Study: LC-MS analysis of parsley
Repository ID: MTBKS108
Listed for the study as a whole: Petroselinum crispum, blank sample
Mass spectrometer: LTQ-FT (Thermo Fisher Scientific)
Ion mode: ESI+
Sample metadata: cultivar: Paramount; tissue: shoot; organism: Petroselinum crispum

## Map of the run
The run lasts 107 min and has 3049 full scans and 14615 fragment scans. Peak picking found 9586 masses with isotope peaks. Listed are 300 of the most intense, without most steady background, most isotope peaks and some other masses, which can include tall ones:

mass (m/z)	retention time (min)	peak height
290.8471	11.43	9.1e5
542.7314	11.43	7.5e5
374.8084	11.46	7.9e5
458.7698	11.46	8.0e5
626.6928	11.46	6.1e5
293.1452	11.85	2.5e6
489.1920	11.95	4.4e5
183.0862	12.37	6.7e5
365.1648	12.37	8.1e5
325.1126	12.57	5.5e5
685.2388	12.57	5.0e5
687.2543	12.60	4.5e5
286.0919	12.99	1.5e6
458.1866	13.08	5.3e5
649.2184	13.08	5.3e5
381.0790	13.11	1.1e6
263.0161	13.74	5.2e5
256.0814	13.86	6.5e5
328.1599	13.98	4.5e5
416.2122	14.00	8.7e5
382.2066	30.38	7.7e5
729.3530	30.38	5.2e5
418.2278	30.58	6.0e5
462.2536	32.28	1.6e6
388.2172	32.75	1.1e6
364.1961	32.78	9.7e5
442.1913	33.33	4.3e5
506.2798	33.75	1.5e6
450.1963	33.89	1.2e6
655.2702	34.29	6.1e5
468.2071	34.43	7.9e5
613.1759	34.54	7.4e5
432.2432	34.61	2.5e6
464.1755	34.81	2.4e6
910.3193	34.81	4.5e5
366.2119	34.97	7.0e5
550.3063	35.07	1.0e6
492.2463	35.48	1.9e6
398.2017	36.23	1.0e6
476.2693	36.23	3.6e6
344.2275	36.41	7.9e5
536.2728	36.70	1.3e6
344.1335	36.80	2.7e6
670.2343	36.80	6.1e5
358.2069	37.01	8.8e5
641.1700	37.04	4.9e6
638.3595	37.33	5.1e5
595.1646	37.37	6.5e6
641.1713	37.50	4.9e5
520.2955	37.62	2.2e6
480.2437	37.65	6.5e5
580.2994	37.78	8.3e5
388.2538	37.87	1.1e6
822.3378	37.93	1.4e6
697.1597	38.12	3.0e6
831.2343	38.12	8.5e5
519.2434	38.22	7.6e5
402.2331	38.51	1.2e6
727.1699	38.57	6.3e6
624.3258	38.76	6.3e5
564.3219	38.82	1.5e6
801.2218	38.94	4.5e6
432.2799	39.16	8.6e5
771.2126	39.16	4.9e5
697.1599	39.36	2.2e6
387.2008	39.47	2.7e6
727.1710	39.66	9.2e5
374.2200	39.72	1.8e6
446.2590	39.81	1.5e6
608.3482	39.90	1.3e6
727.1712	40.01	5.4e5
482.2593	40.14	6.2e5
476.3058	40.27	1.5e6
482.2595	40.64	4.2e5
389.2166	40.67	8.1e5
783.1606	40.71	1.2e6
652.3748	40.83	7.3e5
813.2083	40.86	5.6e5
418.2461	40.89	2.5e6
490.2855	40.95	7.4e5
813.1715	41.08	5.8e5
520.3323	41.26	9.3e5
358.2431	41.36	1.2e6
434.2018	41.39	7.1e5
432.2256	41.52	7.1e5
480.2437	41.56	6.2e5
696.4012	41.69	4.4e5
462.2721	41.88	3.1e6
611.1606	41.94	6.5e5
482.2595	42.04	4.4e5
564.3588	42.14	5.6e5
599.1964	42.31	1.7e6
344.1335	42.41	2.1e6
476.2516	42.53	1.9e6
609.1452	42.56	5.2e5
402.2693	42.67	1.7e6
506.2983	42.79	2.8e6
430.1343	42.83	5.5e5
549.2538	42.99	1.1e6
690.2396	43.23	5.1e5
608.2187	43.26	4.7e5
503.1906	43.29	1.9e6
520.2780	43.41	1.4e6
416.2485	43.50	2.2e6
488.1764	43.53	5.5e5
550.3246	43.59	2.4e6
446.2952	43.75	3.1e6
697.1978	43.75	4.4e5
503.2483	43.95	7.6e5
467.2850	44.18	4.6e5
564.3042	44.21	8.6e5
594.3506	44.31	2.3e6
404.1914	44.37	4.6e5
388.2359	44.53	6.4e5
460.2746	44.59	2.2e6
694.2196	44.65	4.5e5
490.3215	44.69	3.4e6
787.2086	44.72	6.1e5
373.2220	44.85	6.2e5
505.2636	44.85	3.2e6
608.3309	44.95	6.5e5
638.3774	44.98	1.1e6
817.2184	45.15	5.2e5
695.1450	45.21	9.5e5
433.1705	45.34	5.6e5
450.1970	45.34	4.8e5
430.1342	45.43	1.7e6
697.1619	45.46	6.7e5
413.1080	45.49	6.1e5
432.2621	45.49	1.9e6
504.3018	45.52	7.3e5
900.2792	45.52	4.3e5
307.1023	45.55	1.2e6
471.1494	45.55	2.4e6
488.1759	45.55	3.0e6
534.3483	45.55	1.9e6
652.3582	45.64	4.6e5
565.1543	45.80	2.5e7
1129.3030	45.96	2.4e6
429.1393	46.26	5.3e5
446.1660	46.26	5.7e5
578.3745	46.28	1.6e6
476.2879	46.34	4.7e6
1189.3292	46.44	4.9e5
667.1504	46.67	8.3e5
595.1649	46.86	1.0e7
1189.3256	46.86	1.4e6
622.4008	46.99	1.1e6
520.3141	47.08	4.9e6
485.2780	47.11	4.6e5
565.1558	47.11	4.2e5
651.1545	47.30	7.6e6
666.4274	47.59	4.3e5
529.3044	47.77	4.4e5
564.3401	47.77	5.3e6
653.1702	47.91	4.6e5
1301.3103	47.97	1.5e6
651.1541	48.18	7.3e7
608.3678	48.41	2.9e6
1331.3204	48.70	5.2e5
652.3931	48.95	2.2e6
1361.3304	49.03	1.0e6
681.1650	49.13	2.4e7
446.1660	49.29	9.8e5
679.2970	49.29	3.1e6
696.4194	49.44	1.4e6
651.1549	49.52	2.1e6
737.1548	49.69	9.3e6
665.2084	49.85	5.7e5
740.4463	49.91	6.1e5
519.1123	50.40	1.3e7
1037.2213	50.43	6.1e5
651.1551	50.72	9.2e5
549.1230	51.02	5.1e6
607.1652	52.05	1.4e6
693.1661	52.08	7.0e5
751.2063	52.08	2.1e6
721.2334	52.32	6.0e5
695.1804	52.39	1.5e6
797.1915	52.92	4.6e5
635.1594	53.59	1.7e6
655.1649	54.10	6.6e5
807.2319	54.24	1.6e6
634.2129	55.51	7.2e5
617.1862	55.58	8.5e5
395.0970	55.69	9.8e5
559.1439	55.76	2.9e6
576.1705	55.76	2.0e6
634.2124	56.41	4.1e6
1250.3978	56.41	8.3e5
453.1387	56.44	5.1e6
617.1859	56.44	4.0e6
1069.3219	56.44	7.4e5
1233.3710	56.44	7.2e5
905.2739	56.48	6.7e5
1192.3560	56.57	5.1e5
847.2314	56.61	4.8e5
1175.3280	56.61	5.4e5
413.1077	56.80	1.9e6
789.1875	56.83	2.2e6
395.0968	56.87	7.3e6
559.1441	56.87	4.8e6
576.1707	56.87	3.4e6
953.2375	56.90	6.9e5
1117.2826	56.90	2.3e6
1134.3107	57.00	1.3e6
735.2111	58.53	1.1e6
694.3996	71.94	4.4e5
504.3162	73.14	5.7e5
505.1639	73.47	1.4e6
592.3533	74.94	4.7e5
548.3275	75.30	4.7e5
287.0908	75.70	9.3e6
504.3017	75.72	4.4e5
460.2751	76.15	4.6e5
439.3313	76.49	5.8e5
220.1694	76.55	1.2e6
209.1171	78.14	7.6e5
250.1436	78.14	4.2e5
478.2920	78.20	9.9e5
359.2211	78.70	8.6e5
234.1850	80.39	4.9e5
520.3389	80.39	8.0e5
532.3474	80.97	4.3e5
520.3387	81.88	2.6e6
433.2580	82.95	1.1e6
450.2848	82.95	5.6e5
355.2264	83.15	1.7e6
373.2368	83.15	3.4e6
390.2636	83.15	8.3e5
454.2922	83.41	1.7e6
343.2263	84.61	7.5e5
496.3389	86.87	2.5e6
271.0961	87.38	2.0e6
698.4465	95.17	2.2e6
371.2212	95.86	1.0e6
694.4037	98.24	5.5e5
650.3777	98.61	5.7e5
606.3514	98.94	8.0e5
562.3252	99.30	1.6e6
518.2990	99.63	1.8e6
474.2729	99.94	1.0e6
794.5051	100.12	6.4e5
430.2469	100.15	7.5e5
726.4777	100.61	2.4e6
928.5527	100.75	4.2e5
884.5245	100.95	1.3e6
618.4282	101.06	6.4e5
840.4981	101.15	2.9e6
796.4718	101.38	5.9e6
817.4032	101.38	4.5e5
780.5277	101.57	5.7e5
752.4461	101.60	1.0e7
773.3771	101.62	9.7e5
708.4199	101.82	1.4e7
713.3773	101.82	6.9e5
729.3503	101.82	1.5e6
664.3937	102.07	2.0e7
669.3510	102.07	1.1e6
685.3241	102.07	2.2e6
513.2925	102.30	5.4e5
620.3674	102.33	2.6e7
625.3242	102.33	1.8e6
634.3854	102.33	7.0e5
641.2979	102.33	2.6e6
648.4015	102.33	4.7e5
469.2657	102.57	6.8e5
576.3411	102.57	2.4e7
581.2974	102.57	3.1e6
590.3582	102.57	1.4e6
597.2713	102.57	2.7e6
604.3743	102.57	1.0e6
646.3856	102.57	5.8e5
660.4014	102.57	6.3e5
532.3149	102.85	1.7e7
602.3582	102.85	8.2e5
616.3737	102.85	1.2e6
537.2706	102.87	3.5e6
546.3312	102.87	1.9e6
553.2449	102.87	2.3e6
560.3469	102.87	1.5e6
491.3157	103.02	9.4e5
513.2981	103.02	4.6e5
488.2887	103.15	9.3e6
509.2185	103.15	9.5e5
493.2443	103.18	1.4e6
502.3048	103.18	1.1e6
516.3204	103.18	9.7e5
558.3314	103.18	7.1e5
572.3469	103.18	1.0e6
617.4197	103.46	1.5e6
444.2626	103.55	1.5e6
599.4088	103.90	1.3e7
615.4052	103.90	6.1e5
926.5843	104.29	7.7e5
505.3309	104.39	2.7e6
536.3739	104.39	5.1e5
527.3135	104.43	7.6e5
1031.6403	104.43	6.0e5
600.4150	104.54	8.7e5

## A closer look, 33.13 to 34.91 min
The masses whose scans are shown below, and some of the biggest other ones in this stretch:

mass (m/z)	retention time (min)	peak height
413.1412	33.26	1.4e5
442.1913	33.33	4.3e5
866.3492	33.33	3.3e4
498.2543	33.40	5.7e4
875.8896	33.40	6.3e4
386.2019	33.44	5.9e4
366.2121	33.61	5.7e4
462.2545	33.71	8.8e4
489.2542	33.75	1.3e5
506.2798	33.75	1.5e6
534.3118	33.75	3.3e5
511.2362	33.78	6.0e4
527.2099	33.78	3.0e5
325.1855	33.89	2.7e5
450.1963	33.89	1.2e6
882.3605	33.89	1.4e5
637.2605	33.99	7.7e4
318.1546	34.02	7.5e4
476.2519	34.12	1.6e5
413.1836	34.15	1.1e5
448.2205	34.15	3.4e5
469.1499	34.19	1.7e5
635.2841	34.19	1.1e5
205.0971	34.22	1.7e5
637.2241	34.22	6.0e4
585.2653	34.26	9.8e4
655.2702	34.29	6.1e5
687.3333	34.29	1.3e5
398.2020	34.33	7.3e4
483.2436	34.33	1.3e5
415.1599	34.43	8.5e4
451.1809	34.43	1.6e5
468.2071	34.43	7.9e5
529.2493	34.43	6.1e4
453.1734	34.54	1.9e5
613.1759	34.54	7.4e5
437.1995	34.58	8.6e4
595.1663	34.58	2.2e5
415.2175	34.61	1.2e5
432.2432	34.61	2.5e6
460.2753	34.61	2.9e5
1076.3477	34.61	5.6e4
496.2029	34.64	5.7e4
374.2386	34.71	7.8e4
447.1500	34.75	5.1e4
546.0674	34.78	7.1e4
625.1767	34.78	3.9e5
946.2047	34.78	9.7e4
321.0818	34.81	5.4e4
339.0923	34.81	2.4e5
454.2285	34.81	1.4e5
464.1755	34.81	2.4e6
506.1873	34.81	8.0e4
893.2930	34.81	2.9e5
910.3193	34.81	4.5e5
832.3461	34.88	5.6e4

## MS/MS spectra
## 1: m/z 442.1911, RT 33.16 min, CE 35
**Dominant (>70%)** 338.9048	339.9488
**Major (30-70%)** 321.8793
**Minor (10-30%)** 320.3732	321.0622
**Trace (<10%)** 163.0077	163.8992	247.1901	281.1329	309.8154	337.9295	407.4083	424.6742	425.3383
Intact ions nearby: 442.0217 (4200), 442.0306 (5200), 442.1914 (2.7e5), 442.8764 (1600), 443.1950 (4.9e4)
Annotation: The ion is C17H32NO12+. A better scan would help confirm this. Much of the strong signal is not assigned to this ion.

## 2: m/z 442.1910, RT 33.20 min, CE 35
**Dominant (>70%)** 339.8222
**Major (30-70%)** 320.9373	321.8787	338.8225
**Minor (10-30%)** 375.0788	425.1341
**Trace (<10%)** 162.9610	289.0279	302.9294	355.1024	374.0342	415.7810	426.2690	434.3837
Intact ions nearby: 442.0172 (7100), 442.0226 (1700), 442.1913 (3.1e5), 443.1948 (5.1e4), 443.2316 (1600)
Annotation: The ion is C17H32NO12+. A better scan would help confirm this. Much of the strong signal is not assigned to this ion.

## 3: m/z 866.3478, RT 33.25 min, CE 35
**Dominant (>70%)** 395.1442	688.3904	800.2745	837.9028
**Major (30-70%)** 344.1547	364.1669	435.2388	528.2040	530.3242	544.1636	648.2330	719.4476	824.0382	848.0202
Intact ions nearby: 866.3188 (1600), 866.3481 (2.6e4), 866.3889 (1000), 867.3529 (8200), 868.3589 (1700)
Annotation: Ion formula probably C34H60NO24+. This ion alone may not settle the call.

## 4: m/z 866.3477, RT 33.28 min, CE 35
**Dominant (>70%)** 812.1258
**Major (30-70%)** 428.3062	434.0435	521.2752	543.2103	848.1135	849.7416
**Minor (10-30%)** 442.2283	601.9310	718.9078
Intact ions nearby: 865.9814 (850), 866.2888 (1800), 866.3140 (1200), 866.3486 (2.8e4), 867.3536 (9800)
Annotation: Ion formula probably C34H60NO24+. This ion alone may not settle the call. Much of the strong signal is not assigned to this ion.

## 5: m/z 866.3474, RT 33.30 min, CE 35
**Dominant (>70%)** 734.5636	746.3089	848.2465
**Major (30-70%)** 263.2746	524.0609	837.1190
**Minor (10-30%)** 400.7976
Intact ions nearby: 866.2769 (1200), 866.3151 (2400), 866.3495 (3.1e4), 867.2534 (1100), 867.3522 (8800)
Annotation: Ion formula probably C34H60NO24+. This ion alone may not settle the call. Much of the strong signal is not assigned to this ion.

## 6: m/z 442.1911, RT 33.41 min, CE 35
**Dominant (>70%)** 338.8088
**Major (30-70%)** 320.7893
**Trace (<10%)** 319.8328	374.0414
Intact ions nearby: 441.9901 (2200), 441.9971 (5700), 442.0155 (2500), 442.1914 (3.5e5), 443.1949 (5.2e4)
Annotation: The ion is C17H32NO12+. A better scan would help confirm this. Much of the strong signal is not assigned to this ion.

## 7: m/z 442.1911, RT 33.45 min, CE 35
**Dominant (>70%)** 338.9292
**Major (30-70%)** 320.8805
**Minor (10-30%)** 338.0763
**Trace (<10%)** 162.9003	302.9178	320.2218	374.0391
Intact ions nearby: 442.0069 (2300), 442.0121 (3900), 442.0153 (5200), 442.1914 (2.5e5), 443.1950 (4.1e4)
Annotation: The ion is C17H32NO12+. A better scan would help confirm this. Much of the strong signal is not assigned to this ion.

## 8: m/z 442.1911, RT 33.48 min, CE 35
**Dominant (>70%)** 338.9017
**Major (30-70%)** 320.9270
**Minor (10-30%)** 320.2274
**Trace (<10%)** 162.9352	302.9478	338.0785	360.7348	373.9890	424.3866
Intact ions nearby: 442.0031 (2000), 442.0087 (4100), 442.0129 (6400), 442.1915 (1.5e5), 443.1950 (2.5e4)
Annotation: The ion is C17H32NO12+. A better scan would help confirm this. Much of the strong signal is not assigned to this ion.

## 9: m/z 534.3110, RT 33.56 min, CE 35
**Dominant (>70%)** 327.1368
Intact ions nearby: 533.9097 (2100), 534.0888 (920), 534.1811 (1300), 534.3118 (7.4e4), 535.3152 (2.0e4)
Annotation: Tentative formulas, best first: C35H40N3O2+ 0.32.

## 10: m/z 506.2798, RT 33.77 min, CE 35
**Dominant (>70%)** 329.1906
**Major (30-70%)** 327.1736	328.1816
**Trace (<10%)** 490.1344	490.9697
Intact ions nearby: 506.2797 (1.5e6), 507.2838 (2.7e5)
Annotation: Tentative formulas, best first: C33H36N3O2+ 0.50.

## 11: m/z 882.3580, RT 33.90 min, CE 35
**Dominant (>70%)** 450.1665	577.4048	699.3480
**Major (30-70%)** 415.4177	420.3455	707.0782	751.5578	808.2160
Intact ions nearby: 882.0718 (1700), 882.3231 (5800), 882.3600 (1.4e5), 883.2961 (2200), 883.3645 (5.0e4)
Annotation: Ion C38H60NO22+, likely [2M+NH4]+ of C19H28O11; structure open. This ion alone may not settle the call.

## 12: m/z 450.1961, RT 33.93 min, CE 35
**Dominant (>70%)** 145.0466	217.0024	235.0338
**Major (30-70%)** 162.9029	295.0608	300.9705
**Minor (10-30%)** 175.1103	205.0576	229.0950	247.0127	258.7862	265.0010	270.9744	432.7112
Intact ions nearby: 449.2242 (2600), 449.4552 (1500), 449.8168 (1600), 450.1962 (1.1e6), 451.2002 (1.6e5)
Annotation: The ion is C19H32NO11+. A better scan would help confirm this. Much of the strong signal is not assigned to this ion.

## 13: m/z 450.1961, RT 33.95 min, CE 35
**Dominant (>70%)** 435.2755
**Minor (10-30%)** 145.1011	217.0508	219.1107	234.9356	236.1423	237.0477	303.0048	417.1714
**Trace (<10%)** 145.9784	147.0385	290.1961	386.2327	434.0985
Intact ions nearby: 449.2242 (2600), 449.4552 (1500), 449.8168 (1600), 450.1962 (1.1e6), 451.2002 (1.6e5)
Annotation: The ion is C19H32NO11+. A better scan would help confirm this. Much of the strong signal is not assigned to this ion.

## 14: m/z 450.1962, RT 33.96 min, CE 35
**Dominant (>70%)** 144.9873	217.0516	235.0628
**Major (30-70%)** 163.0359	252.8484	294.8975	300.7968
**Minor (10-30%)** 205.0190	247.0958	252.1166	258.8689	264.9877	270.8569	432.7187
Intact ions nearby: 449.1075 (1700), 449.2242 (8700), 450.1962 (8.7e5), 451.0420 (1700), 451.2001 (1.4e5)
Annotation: The ion is C19H32NO11+. A better scan would help confirm this. Much of the strong signal is not assigned to this ion.

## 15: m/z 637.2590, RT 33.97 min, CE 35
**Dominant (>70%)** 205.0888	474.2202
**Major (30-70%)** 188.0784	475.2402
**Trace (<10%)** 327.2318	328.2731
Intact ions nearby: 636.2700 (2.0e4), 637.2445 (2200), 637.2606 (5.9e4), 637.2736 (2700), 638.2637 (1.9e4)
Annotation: Tentative formulas, best first: C30H41N2O13+ 0.23.

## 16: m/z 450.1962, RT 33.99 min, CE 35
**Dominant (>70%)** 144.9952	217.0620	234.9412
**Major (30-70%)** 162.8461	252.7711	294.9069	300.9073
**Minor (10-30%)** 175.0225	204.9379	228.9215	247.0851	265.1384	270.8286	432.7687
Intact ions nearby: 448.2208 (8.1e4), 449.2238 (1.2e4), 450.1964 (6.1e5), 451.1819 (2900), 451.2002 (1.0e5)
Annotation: The ion is C19H32NO11+. A better scan would help confirm this. Much of the strong signal is not assigned to this ion.

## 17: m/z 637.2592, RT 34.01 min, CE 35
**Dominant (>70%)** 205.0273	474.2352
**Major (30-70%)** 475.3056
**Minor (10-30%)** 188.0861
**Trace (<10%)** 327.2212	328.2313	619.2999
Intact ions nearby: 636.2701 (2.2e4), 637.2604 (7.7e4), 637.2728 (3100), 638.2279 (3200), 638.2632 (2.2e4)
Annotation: Tentative formulas, best first: C26H45N4O10S2+ 0.11.

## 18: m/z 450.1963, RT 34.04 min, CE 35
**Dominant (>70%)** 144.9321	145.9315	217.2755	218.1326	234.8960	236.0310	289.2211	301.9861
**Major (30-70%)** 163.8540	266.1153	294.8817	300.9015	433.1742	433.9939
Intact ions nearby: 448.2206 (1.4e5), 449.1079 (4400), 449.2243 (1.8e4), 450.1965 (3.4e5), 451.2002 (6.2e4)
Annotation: The ion is C19H32NO11+. A better scan would help confirm this. Much of the strong signal is not assigned to this ion.

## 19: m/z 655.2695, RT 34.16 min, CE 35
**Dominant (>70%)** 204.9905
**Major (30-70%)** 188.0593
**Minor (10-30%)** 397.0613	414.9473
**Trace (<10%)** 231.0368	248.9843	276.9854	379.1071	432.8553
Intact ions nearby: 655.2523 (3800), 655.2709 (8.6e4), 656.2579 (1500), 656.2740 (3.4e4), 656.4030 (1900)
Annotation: Tentative formulas, best first: C28H44N2NaO14+ 0.08.

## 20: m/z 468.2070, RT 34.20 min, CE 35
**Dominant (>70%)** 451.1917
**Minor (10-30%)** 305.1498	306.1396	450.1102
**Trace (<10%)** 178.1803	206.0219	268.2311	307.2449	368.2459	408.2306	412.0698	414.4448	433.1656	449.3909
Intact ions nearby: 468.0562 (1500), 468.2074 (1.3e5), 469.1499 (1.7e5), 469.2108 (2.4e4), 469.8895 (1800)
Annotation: Ion formula probably C19H34NO12+. This ion alone may not settle the call. Much of the strong signal is not assigned to this ion.

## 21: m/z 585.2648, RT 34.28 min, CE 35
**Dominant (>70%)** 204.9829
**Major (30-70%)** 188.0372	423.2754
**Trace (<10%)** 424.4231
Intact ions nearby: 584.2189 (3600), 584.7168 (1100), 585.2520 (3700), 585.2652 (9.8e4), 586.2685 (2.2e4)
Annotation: Tentative formulas, best first: C27H41N2O12+ 0.37.

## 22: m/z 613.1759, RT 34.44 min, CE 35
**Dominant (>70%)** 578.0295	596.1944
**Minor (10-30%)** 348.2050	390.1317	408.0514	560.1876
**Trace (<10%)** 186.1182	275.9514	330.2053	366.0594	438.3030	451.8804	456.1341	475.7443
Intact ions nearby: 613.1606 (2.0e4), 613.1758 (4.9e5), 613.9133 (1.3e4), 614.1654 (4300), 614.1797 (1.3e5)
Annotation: Ion formula probably C27H33O16+. A better scan would help confirm this. Much of the strong signal is not assigned to this ion.

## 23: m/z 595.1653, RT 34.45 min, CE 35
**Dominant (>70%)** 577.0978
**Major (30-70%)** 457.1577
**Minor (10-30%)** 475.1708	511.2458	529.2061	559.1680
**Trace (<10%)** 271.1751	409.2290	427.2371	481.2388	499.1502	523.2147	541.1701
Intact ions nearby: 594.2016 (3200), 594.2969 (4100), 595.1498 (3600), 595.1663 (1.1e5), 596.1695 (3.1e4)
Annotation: Ion formula probably C27H31O15+. This ion alone may not settle the call. Much of the strong signal is not assigned to this ion.

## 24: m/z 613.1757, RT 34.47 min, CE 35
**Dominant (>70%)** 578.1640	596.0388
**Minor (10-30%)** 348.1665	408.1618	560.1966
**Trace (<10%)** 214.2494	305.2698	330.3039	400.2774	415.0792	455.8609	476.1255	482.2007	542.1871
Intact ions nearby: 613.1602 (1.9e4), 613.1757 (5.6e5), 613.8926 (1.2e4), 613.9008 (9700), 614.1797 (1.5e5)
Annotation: Ion formula probably C27H33O16+. A better scan would help confirm this. Much of the strong signal is not assigned to this ion.

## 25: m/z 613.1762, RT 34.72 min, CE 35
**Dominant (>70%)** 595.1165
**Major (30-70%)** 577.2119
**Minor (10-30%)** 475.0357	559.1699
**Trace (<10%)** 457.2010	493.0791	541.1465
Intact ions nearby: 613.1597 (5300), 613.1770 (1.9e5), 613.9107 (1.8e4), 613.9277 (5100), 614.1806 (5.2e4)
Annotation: Ion formula probably C27H33O16+. A better scan would help confirm this. Much of the strong signal is not assigned to this ion.

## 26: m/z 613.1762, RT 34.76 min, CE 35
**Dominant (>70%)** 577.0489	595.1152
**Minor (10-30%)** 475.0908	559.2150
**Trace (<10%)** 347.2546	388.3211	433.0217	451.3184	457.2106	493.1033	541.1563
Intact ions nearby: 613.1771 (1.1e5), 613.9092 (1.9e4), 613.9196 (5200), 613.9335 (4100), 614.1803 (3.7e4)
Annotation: Ion formula probably C27H33O16+. A better scan would help confirm this. Much of the strong signal is not assigned to this ion.

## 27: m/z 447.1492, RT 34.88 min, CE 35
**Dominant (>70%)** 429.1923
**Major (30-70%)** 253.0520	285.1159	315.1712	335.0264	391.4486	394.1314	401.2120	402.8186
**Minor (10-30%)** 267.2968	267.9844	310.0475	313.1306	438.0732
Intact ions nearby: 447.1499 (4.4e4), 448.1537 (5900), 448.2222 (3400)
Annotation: Ion formula probably C19H27O12+. This ion alone may not settle the call. Much of the strong signal is not assigned to this ion.

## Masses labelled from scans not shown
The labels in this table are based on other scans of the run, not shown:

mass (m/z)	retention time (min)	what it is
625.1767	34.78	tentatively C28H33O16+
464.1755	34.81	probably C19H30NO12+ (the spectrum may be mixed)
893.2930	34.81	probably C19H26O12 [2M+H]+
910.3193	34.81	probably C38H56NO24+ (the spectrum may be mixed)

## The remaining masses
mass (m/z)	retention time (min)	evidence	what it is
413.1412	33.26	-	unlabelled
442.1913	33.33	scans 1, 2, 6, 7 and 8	probably C17H32NO12+ (the spectrum may be mixed)
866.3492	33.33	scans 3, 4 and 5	tentatively C34H60NO24+
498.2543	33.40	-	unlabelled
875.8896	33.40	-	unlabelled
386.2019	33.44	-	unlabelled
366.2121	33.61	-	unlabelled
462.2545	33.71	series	likely an ethoxylated polymer, in a series with steps of C2H4O
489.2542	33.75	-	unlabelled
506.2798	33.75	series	likely an ethoxylated polymer, in a series with steps of C2H4O
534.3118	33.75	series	likely an ethoxylated polymer, in a series with steps of C2H4O
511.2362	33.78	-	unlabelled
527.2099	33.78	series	likely an ethoxylated polymer, in a series with steps of C2H4O
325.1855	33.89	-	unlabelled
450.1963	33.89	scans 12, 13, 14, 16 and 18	probably C19H32NO11+ (the spectrum may be mixed)
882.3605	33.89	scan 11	probably C19H28O11 [2M+NH4]+
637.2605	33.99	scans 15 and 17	unlabelled
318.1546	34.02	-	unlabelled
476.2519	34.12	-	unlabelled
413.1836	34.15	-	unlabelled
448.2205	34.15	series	likely an ethoxylated polymer, in a series with steps of C2H4O
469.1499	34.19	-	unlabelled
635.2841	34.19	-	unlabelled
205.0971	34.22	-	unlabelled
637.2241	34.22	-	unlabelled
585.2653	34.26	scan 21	unlabelled
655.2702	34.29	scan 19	unlabelled
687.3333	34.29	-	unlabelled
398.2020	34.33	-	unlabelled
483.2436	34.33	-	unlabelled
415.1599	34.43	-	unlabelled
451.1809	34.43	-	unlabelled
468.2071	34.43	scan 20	tentatively C19H34NO12+ (the spectrum may be mixed)
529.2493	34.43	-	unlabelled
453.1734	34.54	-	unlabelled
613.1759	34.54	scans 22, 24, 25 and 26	tentatively C27H33O16+ (the spectrum may be mixed)
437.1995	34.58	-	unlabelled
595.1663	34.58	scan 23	tentatively C27H31O15+ (the spectrum may be mixed)
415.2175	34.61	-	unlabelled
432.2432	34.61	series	likely an ethoxylated polymer, in a series with steps of C2H4O
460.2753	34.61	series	likely an ethoxylated polymer, in a series with steps of C2H4O
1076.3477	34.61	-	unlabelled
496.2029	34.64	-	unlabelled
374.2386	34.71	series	likely an ethoxylated polymer, in a series with steps of C2H4O
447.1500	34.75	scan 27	tentatively C19H27O12+ (the spectrum may be mixed)
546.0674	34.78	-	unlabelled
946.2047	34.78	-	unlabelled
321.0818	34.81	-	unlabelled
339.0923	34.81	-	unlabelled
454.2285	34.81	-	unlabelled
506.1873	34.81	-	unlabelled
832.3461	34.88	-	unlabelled